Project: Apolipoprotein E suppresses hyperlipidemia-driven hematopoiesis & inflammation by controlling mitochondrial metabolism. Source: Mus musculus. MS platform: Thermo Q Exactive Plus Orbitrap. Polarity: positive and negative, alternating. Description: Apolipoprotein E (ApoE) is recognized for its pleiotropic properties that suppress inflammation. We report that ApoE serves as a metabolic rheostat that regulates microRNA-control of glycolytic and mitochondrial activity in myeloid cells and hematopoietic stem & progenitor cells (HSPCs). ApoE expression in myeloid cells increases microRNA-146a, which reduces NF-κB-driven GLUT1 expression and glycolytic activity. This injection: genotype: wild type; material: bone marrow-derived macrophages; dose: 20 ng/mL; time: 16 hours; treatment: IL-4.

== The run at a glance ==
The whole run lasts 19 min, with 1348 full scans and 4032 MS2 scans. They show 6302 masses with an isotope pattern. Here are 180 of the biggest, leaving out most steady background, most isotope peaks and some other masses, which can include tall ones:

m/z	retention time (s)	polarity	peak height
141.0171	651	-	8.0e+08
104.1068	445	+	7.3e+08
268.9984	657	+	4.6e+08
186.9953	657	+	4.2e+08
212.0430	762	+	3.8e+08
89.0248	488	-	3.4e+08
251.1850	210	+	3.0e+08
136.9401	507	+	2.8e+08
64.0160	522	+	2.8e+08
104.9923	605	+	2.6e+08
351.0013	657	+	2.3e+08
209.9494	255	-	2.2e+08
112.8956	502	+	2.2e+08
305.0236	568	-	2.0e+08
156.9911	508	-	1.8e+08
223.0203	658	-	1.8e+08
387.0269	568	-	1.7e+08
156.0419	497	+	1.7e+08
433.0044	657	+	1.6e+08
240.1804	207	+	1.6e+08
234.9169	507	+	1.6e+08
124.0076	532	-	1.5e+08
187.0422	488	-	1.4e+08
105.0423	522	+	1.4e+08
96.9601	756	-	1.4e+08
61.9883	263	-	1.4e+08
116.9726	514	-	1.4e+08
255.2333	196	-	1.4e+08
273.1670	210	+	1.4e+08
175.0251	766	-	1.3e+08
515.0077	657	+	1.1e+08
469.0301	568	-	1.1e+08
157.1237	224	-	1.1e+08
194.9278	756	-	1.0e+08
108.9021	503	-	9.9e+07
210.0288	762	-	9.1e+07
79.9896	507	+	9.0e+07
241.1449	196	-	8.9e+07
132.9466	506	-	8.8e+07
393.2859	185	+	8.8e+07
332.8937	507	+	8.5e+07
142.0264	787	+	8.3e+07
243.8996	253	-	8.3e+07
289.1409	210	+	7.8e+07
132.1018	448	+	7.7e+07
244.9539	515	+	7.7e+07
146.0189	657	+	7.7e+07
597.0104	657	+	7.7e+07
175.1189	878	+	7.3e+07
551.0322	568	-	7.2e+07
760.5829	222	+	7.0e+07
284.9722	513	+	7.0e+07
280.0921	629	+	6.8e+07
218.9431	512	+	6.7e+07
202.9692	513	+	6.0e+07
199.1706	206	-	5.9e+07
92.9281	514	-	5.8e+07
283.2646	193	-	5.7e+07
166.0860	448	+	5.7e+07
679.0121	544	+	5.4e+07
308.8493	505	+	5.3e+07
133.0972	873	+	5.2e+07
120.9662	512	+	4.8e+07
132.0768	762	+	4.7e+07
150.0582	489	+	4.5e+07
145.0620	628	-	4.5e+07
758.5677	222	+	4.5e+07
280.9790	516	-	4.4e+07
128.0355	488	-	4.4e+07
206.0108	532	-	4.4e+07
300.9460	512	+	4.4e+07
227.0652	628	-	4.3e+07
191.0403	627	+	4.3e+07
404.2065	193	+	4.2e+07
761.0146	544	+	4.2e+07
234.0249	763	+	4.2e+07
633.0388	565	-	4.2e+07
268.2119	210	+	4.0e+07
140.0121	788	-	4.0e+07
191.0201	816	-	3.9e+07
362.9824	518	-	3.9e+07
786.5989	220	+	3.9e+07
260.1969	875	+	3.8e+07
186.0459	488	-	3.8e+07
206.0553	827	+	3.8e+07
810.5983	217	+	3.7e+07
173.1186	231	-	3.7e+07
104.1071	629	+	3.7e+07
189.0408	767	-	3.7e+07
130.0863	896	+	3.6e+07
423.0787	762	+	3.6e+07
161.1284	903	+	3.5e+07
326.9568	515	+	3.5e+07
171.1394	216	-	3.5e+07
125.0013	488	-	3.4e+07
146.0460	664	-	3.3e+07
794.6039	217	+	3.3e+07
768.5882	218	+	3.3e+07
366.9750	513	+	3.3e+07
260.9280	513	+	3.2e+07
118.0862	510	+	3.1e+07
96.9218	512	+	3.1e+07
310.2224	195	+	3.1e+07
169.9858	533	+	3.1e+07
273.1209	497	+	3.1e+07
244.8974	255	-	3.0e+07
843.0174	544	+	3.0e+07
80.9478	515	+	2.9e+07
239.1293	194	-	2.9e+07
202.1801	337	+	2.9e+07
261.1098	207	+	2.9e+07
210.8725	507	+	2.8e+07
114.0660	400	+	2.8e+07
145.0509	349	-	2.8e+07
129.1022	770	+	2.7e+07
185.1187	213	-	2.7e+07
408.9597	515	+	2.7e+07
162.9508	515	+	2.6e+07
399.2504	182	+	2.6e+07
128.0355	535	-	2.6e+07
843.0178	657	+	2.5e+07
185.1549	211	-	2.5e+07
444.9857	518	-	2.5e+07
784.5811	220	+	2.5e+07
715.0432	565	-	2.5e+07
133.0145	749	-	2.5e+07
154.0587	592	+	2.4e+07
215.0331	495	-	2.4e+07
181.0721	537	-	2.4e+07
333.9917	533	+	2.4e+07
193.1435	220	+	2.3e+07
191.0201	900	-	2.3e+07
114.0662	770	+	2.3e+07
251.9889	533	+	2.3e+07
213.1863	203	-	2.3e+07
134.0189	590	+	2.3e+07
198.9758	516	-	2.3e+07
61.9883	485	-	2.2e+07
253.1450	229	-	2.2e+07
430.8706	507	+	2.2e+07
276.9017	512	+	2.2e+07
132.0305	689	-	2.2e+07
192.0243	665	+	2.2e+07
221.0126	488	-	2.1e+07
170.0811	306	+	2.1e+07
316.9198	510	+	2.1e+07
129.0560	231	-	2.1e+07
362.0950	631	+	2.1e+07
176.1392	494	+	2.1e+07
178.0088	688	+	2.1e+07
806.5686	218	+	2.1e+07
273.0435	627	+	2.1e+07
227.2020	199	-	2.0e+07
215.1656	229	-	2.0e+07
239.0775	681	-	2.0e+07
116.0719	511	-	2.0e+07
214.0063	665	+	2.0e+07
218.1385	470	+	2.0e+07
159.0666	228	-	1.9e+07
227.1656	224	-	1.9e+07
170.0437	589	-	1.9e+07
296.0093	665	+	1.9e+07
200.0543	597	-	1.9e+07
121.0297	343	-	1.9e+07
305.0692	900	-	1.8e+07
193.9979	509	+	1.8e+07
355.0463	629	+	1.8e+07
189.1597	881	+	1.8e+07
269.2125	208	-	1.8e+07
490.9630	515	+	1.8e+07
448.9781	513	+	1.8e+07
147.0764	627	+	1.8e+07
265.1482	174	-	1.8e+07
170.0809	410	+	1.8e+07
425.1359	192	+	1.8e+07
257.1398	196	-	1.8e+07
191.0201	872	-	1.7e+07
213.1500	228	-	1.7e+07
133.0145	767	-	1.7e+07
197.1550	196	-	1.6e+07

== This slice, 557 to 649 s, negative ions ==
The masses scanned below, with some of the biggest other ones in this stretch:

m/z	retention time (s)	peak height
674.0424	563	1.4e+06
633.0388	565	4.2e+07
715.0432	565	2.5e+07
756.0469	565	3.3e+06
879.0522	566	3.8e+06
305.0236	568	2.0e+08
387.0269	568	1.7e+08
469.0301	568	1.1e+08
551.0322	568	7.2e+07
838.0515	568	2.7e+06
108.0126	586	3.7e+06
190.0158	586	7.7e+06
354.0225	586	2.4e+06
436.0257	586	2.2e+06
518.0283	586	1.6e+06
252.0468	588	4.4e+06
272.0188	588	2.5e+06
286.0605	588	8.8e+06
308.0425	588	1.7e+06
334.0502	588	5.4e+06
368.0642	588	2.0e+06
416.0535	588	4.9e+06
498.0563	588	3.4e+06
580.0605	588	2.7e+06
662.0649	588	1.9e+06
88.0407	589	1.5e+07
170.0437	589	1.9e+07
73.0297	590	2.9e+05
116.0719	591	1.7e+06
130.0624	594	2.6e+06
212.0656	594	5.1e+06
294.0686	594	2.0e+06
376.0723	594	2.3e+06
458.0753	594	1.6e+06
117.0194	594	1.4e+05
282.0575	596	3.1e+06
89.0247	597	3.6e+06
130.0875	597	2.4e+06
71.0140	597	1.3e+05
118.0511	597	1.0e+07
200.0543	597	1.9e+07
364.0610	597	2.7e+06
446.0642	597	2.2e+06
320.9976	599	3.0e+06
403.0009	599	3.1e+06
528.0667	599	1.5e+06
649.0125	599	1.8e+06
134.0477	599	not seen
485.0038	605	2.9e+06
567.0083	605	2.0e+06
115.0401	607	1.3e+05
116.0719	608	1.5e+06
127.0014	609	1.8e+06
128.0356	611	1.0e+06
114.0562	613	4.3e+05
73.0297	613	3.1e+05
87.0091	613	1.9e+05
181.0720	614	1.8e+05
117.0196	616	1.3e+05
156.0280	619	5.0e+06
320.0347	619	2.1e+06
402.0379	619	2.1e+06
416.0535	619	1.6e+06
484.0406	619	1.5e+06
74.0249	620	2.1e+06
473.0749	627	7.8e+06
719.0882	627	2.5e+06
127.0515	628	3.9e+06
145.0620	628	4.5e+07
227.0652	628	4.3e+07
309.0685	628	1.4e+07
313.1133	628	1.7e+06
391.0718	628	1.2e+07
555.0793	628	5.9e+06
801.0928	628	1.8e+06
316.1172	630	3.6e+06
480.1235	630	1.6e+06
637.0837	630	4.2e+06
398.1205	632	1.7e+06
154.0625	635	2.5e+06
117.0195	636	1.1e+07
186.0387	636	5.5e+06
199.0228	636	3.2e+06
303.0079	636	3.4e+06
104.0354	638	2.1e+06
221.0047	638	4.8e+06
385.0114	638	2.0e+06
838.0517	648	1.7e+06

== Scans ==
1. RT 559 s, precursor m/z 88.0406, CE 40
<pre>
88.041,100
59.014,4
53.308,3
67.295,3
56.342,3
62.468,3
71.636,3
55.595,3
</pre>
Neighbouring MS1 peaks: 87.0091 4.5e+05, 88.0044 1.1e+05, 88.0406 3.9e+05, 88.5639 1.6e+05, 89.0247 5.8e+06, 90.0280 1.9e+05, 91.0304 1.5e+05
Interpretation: The ion is C3H6NO2-. A better scan would help confirm this.

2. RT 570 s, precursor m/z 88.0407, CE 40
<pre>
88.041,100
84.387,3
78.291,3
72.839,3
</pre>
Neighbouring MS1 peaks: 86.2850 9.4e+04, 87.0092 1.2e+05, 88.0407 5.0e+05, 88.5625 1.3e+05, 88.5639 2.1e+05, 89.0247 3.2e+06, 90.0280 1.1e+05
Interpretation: The ion is C3H6NO2-. A better scan would help confirm this.

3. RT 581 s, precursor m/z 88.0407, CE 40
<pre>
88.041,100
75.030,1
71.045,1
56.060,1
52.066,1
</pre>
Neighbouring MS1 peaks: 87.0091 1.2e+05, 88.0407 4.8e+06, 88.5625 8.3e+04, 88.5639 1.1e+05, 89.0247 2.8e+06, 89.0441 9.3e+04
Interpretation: Ion formula probably C3H6NO2-.

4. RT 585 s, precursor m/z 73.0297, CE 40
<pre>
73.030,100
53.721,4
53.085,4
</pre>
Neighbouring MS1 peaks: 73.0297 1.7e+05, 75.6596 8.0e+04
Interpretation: Ion formula probably C3H5O2-. A better scan would help confirm this.

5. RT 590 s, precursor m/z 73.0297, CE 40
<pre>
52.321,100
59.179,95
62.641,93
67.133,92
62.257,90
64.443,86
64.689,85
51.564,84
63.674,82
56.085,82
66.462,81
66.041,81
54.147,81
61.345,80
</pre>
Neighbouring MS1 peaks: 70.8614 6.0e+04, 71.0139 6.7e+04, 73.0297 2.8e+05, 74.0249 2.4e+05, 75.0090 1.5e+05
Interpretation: The ion is C3H5O2-. May be an in-source fragment. Much of the strong signal is not assigned to this ion.

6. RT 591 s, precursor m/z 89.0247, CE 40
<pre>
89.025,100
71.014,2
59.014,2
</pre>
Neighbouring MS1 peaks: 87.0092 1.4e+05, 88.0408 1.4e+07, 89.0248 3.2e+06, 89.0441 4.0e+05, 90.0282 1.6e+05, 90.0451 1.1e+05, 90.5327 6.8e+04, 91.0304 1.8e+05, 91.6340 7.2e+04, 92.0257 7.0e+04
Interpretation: [M-H]- of C3H6O3; a weak lead is Glyceraldehyde, O=CC(O)CO or something close to it.
Peak assignments: 59.014 C2H3O2- loss of CH2O | 71.014 C3H3O2- loss of H2O | 89.025 C3H5O3- precursor

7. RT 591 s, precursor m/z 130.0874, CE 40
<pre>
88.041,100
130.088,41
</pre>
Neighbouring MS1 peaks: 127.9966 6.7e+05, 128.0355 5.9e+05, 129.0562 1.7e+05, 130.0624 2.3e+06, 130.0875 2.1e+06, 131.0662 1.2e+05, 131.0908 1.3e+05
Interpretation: Likely formula C6H13NO2 ([M-H]-, ion C6H12NO2-). The spectrum may be mixed.
Peak assignments: 88.041 C3H6NO2- loss of C3H6 | 130.088 C6H12NO2- precursor

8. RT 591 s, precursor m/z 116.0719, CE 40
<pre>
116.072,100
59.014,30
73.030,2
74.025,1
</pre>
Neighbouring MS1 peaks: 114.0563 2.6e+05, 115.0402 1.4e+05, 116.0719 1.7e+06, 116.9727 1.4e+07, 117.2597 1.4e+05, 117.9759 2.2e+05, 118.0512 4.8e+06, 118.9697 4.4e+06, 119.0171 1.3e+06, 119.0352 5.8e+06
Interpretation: The ion is C5H10NO2-. Likely class: Carboxylic acids and derivatives.
Peak assignments: 59.014 C2H3O2- loss of C3H7N | 73.030 C3H5O2- loss of C2H5N | 74.025 C2H4NO2- loss of C3H6 | 116.072 C5H10NO2- precursor

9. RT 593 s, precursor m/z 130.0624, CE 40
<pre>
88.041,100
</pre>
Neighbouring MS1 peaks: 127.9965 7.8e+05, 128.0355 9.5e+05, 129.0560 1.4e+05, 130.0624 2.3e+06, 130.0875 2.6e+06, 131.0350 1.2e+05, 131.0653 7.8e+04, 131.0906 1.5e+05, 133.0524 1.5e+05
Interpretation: Likely formula C4H9N3O2 ([M-H]-, ion C4H8N3O2-). A better scan would help confirm this. The spectrum may be mixed.
Ranked candidates for C4H9N3O2 [M-H]-: Creatine, CN(CC(=O)O)C(=N)N 32% | 3-Guanidinopropionic acid, NC(N)=NCCC(=O)O 5% | 2-carbamimidamidopropanoic acid, CC(NC(=N)N)C(=O)O 4% | none of these 59%
Peak assignments: 88.041 C3H6NO2- loss of CH2N2

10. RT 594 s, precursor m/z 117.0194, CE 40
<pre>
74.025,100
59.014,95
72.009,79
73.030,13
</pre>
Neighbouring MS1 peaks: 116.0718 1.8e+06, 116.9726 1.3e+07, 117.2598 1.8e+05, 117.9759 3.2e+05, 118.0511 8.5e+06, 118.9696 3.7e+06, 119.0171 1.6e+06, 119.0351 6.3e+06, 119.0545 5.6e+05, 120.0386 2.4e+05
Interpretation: The ion is C4H5O4-. Much of the strong signal is not assigned to this ion. The spectrum may be mixed.

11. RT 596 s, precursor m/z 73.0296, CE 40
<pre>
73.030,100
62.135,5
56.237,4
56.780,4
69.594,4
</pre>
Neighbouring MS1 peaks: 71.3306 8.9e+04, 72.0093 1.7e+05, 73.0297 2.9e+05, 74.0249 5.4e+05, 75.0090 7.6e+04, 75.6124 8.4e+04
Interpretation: The ion is C3H5O2-. May be an in-source fragment.

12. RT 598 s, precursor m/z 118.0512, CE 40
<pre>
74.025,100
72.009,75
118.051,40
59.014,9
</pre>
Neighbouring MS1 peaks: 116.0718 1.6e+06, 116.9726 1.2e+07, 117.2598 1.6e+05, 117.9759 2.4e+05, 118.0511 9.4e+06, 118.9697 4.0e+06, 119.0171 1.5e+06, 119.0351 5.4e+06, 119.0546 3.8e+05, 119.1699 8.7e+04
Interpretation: Likely threonine, CC(O)C(N)C(=O)O (C4H9NO3, [M-H]-).
Ranked candidates for C4H9NO3 [M-H]-: threonine, CC(O)C(N)C(=O)O 78% | 1-amino-1,3-dihydroxybutan-2-one, CC(O)C(=O)C(N)O 4% | none of these 18%
Peak assignments: 59.014 C2H3O2- acetate or sugar cross-ring ion | 72.009 C2H2NO2- loss of C2H6O | 74.025 C2H4NO2- glycinate | 118.051 C4H8NO3- precursor

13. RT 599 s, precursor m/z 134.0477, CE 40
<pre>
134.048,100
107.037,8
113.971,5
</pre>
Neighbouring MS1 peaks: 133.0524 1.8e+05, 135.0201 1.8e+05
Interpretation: Ion formula probably C5H4N5-.
Peak assignments: 107.037 C4H3N4- loss of HCN | 134.048 C5H4N5- precursor

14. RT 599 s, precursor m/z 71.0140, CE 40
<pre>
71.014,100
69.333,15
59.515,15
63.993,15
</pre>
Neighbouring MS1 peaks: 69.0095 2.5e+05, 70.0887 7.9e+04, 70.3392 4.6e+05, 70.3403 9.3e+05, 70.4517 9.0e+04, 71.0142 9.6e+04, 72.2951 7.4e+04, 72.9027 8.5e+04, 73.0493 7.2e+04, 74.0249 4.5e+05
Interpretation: The ion is C3H3O2-. This ion alone may not settle the call.

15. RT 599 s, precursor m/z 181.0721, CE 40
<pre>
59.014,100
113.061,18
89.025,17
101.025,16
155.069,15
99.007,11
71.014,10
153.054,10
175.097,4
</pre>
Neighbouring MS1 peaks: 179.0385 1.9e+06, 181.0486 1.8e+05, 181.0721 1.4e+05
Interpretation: Likely Mannitol, OCC(O)C(O)C(O)C(O)CO or a close isomer (C6H14O6, [M-H]-). The spectrum may be mixed.
Peak assignments: 59.014 C2H3O2- | 71.014 C3H3O2- | 89.025 C3H5O3- loss of C3H8O3 | 101.025 C4H5O3-

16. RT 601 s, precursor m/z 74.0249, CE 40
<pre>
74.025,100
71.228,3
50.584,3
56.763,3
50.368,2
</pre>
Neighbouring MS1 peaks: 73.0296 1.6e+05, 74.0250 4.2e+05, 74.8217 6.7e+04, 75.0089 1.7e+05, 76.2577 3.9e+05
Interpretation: The ion is C2H4NO2-. May be an in-source fragment.

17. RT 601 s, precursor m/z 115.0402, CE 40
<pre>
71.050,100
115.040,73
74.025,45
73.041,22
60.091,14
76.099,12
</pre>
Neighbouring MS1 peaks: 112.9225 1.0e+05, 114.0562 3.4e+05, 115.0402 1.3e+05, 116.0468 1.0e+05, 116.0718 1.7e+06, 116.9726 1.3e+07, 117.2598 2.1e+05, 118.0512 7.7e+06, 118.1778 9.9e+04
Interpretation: Likely formula C5H8O3 ([M-H]-, ion C5H7O3-).
Ranked candidates for C5H8O3 [M-H]-: 5-oxopentanoate, O=CCCCC(=O)O 33% | 3-Oxopentanoic acid, CCC(=O)CC(=O)O 10% | alpha-Ketoisovaleric acid, CC(C)C(=O)C(=O)O 5% | none of these 52%
Peak assignments: 71.050 C4H7O- loss of CO2 | 115.040 C5H7O3- precursor

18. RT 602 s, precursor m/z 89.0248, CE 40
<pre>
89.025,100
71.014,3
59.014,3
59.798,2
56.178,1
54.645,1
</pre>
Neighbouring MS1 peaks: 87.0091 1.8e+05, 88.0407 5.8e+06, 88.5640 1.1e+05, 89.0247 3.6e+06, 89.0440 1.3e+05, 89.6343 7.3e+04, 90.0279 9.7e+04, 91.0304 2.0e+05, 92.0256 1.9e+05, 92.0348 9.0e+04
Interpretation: [M-H]- of C3H6O3; a weak lead is Glyceraldehyde, O=CC(O)CO or something close to it.
Peak assignments: 59.014 C2H3O2- loss of CH2O | 71.014 C3H3O2- loss of H2O | 89.025 C3H5O3- precursor

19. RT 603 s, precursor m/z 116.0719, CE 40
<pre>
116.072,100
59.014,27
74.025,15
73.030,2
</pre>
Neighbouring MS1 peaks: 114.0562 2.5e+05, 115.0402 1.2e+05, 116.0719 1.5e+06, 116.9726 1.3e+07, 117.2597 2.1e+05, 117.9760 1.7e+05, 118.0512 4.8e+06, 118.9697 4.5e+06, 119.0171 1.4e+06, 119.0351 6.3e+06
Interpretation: The ion is C5H10NO2-. Likely class: Carboxylic acids and derivatives.
Peak assignments: 59.014 C2H3O2- loss of C3H7N | 73.030 C3H5O2- loss of C2H5N | 74.025 C2H4NO2- loss of C3H6 | 116.072 C5H10NO2- precursor

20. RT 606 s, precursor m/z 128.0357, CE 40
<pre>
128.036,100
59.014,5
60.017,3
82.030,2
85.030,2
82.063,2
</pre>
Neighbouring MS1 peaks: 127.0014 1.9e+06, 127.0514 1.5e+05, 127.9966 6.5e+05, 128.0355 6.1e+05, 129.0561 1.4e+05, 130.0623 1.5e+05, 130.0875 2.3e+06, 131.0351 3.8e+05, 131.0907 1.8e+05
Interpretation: The ion is C5H6NO3-.
Peak assignments: 59.014 C2H3O2- loss of C3H3NO | 82.030 C4H4NO- loss of CH2O2 | 85.030 C4H5O2- loss of HNCO | 128.036 C5H6NO3- precursor

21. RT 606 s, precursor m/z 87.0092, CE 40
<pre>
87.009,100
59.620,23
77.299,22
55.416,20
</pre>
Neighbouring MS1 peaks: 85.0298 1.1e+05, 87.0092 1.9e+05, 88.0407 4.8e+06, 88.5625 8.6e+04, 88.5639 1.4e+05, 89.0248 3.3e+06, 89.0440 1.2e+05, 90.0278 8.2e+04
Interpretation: Ion formula probably C3H3O3-. May be an in-source fragment.

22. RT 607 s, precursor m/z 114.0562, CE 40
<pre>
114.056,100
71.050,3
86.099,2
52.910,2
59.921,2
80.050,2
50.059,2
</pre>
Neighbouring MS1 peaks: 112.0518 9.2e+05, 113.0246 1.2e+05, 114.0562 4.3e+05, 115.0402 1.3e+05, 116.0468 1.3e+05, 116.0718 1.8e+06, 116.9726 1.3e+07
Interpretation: The ion is C5H8NO2-.

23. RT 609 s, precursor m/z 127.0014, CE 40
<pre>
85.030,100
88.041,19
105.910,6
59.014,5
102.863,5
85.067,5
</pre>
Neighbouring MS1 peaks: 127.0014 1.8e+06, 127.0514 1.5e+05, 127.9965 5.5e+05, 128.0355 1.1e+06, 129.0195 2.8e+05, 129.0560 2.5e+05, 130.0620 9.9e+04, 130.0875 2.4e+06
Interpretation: By mass alone: 59.014 C2H3O2-.

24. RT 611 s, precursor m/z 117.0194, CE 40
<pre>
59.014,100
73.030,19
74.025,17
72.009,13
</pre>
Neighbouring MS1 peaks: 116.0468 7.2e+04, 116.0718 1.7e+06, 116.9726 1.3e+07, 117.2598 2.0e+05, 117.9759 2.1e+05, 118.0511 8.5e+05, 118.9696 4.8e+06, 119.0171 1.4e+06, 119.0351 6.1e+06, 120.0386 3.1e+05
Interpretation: The ion is C4H5O4-.
Peak assignments: 59.014 C2H3O2- loss of C2H2O2 | 73.030 C3H5O2- loss of CO2

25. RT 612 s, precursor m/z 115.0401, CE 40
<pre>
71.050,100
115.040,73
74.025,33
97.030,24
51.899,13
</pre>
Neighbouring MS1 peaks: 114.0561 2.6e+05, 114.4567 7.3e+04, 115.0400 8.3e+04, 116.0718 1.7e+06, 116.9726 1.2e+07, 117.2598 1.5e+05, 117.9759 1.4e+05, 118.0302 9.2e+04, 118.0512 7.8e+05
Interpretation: Likely formula C5H8O3 ([M-H]-, ion C5H7O3-).
Ranked candidates for C5H8O3 [M-H]-: Levulinic acid, CC(=O)CCC(=O)O 18% | 5-oxopentanoate, O=CCCCC(=O)O 7% | none of these 75%
Peak assignments: 71.050 C4H7O- loss of CO2 | 97.030 C5H5O2- loss of H2O | 115.040 C5H7O3- precursor

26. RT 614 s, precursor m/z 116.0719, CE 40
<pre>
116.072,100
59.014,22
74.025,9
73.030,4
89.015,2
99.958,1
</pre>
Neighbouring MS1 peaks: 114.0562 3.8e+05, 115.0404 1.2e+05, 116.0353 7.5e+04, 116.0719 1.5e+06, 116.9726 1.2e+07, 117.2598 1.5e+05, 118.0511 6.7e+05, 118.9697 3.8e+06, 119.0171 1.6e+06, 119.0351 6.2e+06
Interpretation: The ion is C5H10NO2-. Likely class: Carboxylic acids and derivatives.
Peak assignments: 59.014 C2H3O2- loss of C3H7N | 73.030 C3H5O2- loss of C2H5N | 74.025 C2H4NO2- loss of C3H6 | 116.072 C5H10NO2- precursor

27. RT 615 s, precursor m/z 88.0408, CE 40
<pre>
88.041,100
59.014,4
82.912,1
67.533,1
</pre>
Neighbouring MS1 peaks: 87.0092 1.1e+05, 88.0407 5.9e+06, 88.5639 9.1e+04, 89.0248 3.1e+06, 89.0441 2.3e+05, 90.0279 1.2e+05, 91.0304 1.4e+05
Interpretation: Tentatively beta-Alanine, NCCC(=O)O (C3H7NO2, [M-H]-). A better scan would help confirm this.
Ranked candidates for C3H7NO2 [M-H]-: beta-Alanine, NCCC(=O)O 52% | Alanine, CC(N)C(=O)O 13% | 3-aminoprop-1-ene-1,2-diol, NCC(O)=CO 8% | Lactamide, CC(O)C(N)=O 4% | none of these 23%
Peak assignments: 59.014 C2H3O2- loss of CH3N | 88.041 C3H6NO2- precursor

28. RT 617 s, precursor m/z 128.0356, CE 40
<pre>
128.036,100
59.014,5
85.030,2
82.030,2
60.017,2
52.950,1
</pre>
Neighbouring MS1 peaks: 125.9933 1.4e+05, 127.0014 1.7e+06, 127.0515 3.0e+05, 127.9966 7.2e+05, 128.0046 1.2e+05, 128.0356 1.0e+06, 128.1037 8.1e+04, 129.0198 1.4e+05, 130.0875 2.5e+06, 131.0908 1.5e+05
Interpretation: The ion is C5H6NO3-.
Peak assignments: 59.014 C2H3O2- loss of C3H3NO | 82.030 C4H4NO- loss of CH2O2 | 85.030 C4H5O2- loss of HNCO | 128.036 C5H6NO3- precursor

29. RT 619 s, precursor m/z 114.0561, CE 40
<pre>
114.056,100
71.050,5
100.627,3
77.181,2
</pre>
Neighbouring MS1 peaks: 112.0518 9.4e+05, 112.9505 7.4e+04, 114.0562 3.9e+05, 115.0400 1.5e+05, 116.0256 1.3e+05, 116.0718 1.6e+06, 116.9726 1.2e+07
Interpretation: The ion is C5H8NO2-. A better scan would help confirm this.

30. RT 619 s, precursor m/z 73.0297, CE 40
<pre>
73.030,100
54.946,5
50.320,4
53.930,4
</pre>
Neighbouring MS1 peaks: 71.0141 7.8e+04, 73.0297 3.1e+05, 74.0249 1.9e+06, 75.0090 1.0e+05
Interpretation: The ion is C3H5O2-. May be an in-source fragment.

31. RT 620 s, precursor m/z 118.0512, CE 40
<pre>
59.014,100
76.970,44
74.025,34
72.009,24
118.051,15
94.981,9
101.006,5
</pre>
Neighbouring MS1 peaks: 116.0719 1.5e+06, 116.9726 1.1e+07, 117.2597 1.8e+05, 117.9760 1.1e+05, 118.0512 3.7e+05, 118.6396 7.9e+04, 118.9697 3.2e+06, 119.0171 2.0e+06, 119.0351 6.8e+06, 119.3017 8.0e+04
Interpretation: Likely formula C4H9NO3 ([M-H]-, ion C4H8NO3-).
Ranked candidates for C4H9NO3 [M-H]-: .gamma.-Amino-.beta.-hydroxybutyric acid, NCC(O)CC(=O)O 38% | threonine, CC(O)C(N)C(=O)O 11% | N-ethoxy-N-hydroxyacetamide, CCON(O)C(C)=O 5% | N-hydroxy-N-(2-hydroxyethyl)acetamide, CC(=O)N(O)CCO 3% | none of these 43%
Peak assignments: 59.014 C2H3O2- loss of C2H5NO | 72.009 C2H2NO2- loss of C2H6O | 74.025 C2H4NO2- loss of C2H4O | 118.051 C4H8NO3- precursor

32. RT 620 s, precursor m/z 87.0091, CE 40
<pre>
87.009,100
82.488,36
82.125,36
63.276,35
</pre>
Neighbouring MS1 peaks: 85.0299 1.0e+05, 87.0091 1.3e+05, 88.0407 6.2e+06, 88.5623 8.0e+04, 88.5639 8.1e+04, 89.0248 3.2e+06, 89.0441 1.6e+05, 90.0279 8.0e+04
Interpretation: Ion formula probably C3H3O3-. May be an in-source fragment.

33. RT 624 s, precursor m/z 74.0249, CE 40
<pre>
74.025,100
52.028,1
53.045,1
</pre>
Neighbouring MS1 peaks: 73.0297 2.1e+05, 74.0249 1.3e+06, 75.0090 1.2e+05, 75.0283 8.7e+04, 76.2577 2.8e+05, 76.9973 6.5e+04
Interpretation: Ion formula probably C2H4NO2-. A better scan would help confirm this.

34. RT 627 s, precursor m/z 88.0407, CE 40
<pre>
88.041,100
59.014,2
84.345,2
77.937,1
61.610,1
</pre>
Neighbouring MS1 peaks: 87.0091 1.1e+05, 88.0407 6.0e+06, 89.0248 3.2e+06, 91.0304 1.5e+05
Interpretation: The ion is C3H6NO2-. A better scan would help confirm this.

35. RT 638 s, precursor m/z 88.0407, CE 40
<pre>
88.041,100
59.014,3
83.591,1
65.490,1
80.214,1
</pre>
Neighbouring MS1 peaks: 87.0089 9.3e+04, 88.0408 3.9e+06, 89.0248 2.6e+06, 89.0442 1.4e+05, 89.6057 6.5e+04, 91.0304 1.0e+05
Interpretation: The ion is C3H6NO2-. A better scan would help confirm this.

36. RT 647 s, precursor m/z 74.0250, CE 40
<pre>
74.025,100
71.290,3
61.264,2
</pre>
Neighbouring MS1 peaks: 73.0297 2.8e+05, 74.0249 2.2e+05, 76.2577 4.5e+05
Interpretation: The ion is C2H4NO2-. May be an in-source fragment.

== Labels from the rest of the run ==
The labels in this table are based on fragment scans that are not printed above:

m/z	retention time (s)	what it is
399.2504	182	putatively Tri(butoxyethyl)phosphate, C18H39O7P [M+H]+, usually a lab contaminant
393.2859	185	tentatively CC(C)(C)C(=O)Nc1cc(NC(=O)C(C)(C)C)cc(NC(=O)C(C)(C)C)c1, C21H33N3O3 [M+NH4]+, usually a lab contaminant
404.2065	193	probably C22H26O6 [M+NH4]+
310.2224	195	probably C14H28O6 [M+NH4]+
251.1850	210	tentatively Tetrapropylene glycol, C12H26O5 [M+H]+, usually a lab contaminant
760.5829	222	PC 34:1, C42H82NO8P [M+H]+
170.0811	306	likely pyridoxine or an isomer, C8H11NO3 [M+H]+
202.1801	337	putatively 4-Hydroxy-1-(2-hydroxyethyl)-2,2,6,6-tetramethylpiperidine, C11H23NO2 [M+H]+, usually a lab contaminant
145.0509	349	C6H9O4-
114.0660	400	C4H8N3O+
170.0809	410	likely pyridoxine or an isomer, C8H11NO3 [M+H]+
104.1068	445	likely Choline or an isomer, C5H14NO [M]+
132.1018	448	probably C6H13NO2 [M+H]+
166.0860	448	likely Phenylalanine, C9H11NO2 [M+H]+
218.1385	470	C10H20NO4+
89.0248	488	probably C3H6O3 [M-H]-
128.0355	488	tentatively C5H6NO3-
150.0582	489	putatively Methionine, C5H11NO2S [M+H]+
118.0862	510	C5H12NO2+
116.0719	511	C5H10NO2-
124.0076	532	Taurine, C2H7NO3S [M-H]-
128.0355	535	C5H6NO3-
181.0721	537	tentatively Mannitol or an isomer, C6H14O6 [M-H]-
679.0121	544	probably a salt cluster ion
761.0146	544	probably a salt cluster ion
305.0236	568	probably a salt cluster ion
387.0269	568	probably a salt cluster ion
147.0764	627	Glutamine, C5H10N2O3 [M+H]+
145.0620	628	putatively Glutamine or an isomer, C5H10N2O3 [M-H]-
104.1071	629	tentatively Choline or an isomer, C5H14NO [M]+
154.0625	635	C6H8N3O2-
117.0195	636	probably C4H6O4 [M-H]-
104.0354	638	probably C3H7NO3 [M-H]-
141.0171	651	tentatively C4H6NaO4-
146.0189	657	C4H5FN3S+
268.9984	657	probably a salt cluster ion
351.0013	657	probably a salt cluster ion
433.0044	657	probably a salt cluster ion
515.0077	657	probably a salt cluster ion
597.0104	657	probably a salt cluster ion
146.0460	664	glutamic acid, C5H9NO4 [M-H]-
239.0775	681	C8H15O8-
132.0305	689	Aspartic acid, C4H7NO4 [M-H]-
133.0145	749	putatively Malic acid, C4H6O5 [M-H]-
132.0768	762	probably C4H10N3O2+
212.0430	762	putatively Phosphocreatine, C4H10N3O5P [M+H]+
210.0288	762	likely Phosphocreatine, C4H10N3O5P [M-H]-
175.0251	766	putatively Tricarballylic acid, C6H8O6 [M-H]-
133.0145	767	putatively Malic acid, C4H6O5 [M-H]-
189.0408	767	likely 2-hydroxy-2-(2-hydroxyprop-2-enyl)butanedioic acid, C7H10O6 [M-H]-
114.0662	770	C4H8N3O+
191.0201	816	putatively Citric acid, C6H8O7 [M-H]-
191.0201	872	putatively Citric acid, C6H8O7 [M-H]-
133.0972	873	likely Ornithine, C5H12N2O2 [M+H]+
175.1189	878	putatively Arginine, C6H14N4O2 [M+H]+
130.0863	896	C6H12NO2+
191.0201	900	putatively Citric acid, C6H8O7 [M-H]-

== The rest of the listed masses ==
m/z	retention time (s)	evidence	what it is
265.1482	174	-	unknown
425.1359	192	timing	probably [M+K]+ of the molecule that gives 404.2065 (C22H26O6)
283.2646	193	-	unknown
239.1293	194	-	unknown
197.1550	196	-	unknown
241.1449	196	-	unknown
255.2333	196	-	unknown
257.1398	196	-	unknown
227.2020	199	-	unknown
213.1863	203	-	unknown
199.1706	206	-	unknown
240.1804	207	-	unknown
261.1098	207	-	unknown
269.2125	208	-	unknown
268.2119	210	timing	probably [M+NH4]+ of the molecule that gives 251.1850 (tentatively Tetrapropylene glycol), usually a lab contaminant
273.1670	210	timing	probably [M+Na]+ of the molecule that gives 251.1850 (tentatively Tetrapropylene glycol), usually a lab contaminant
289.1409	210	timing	probably [M+K]+ of the molecule that gives 251.1850 (tentatively Tetrapropylene glycol), usually a lab contaminant
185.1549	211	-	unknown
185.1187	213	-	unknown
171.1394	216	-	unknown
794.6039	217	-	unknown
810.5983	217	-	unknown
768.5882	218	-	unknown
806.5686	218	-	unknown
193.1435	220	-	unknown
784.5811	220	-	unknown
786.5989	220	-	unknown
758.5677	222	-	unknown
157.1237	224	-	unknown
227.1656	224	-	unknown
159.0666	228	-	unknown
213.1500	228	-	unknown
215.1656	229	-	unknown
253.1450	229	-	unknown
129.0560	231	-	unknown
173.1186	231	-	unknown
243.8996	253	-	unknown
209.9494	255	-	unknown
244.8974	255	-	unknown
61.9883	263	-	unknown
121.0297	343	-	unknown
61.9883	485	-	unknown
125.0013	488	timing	probably [M+Cl]- of the molecule that gives 89.0248 (C3H6O3)
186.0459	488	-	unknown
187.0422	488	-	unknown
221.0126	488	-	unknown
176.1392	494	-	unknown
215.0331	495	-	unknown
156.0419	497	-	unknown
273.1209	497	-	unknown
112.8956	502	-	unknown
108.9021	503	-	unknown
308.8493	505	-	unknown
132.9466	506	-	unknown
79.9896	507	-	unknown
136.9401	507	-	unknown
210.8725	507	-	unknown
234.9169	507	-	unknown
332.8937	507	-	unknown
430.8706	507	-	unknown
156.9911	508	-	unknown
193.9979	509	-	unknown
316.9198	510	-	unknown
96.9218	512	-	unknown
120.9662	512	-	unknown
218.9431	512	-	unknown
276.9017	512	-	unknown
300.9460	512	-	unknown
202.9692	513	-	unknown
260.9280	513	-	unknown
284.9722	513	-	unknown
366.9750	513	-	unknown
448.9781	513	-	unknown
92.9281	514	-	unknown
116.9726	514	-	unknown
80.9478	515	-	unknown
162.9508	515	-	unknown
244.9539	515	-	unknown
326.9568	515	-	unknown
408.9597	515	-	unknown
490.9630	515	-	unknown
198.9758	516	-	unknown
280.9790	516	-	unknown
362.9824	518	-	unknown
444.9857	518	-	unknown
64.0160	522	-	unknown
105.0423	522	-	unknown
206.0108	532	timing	probably [M-H+CH3COONa]- of the molecule that gives 124.0076 (Taurine)
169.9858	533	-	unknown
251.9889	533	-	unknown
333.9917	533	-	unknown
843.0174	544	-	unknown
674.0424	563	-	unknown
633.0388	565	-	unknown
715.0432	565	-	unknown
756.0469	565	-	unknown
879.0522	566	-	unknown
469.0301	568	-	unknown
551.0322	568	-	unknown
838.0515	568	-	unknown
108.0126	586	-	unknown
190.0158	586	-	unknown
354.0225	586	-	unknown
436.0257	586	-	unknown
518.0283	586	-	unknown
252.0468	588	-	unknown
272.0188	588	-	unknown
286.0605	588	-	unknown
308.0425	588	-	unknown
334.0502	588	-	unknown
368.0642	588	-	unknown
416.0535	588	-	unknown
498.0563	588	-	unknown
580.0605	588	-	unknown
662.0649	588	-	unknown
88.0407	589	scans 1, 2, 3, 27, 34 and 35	tentatively beta-Alanine, C3H7NO2 [M-H]-
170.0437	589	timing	probably [M-H+CH3COONa]- of the molecule that gives 88.0407 (tentatively beta-Alanine)
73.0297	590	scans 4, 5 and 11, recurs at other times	tentatively C3H5O2- (perhaps background, or a peak's tail)
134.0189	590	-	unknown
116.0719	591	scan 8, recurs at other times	C5H10NO2- (perhaps background, or a peak's tail)
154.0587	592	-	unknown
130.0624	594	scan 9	probably C4H9N3O2 [M-H]- (the spectrum may be mixed)
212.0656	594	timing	probably [M-H+CH3COONa]- of the molecule that gives 130.0624 (C4H9N3O2)
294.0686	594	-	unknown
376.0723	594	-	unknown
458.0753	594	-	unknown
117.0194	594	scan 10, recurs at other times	probably C4H5O4- (the spectrum may be mixed) (perhaps background, or a peak's tail)
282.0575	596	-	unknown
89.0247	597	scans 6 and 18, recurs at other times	tentatively Glyceraldehyde or an isomer, C3H6O3 [M-H]- (perhaps background, or a peak's tail)
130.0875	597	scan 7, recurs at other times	probably C6H13NO2 [M-H]- (the spectrum may be mixed) (perhaps background, or a peak's tail)
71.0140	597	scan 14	probably C3H3O2-
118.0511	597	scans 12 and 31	likely threonine, C4H9NO3 [M-H]-
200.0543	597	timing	probably [M-H+CH3COONa]- of the molecule that gives 118.0511 (likely threonine)
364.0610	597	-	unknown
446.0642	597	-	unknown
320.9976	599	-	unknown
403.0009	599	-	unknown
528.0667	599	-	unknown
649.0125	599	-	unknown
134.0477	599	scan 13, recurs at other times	tentatively C5H4N5- (not in the survey scan, so doubtful) (perhaps background, or a peak's tail)
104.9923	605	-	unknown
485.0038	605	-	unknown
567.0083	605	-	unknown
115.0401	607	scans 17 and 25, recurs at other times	probably C5H8O3 [M-H]- (perhaps background, or a peak's tail)
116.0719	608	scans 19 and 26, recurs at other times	C5H10NO2- (perhaps background, or a peak's tail)
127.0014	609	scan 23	unknown
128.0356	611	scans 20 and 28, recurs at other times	C5H6NO3- (perhaps background, or a peak's tail)
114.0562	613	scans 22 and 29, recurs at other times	probably C5H8NO2- (perhaps background, or a peak's tail)
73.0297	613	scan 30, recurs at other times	probably C3H5O2- (perhaps background, or a peak's tail)
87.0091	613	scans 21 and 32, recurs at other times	tentatively C3H3O3- (perhaps background, or a peak's tail)
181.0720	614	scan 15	likely Mannitol or an isomer, C6H14O6 [M-H]- (the spectrum may be mixed)
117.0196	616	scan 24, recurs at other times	C4H5O4- (perhaps background, or a peak's tail)
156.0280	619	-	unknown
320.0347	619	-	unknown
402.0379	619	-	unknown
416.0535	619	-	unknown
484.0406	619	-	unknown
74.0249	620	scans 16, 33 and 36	probably C2H4NO2-
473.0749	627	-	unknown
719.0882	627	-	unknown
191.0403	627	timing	probably [M+2Na-H]+ of the molecule that gives 147.0764 (Glutamine)
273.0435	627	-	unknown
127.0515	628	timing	probably [M-H-H2O]- of the molecule that gives 145.0620 (putatively Glutamine or an isomer)
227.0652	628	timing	probably [M-H+CH3COONa]- of the molecule that gives 145.0620 (putatively Glutamine or an isomer)
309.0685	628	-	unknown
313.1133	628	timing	probably [2M+Na-2H]- of the molecule that gives 145.0620 (putatively Glutamine or an isomer)
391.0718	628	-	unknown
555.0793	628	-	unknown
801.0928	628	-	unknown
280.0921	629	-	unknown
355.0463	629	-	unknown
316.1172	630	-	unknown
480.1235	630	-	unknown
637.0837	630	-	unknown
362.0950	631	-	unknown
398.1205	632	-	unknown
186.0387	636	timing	probably [M-H+CH3COONa]- of the molecule that gives 104.0354 (C3H7NO3)
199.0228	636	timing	probably [M-H+CH3COONa]- of the molecule that gives 117.0195 (C4H6O4)
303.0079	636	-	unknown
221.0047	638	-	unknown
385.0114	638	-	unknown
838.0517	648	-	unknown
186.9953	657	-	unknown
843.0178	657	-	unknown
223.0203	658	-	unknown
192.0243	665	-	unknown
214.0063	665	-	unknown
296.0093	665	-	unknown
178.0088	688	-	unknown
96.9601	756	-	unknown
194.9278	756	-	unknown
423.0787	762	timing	probably [2M+H]+ of the molecule that gives 212.0430 (putatively Phosphocreatine)
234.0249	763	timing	probably [M+Na]+ of the molecule that gives 212.0430 (putatively Phosphocreatine)
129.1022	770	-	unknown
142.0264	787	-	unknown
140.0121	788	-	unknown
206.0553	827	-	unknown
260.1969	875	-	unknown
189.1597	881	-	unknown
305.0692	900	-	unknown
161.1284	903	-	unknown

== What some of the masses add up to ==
- At 193 s, 2 masses probably come from one molecule, C22H26O6: 404.2065 [M+NH4]+ and 425.1359 [M+K]+.
- At 210 s, 4 masses probably come from one molecule, tentatively Tetrapropylene glycol (C12H26O5), usually a lab contaminant: 251.1850 [M+H]+, 273.1670 [M+Na]+, 268.2119 [M+NH4]+ and 289.1409 [M+K]+.
- At 488 s, 2 masses probably come from one molecule, C3H6O3: 89.0248 [M-H]- and 125.0013 [M+Cl]-.
- At 532 s, 2 masses probably come from one molecule, Taurine (C2H7NO3S): 124.0076 [M-H]- and 206.0108 [M-H+CH3COONa]-.
- At 589 s, 2 masses probably come from one molecule, tentatively beta-Alanine (C3H7NO2): 88.0407 [M-H]- and 170.0437 [M-H+CH3COONa]-.
- At 594 s, 2 masses probably come from one molecule, C4H9N3O2: 130.0624 [M-H]- and 212.0656 [M-H+CH3COONa]-.
- At 597 s, 2 masses probably come from one molecule, likely threonine (C4H9NO3): 118.0511 [M-H]- and 200.0543 [M-H+CH3COONa]-.
- At 627 s, 2 masses probably come from one molecule, Glutamine (C5H10N2O3): 147.0764 [M+H]+ and 191.0403 [M+2Na-H]+.
- At 628 s, 4 masses probably come from one molecule, putatively Glutamine or an isomer (C5H10N2O3): 145.0620 [M-H]-, 227.0652 [M-H+CH3COONa]-, 127.0515 [M-H-H2O]- and 313.1133 [2M+Na-2H]-.
- At 636 s, 2 masses probably come from one molecule, C4H6O4: 117.0195 [M-H]- and 199.0228 [M-H+CH3COONa]-.
- At 638 s, 2 masses probably come from one molecule, C3H7NO3: 104.0354 [M-H]- and 186.0387 [M-H+CH3COONa]-.
- At 762 s, 3 masses probably come from one molecule, putatively Phosphocreatine (C4H10N3O5P): 212.0430 [M+H]+, 234.0249 [M+Na]+ and 423.0787 [2M+H]+.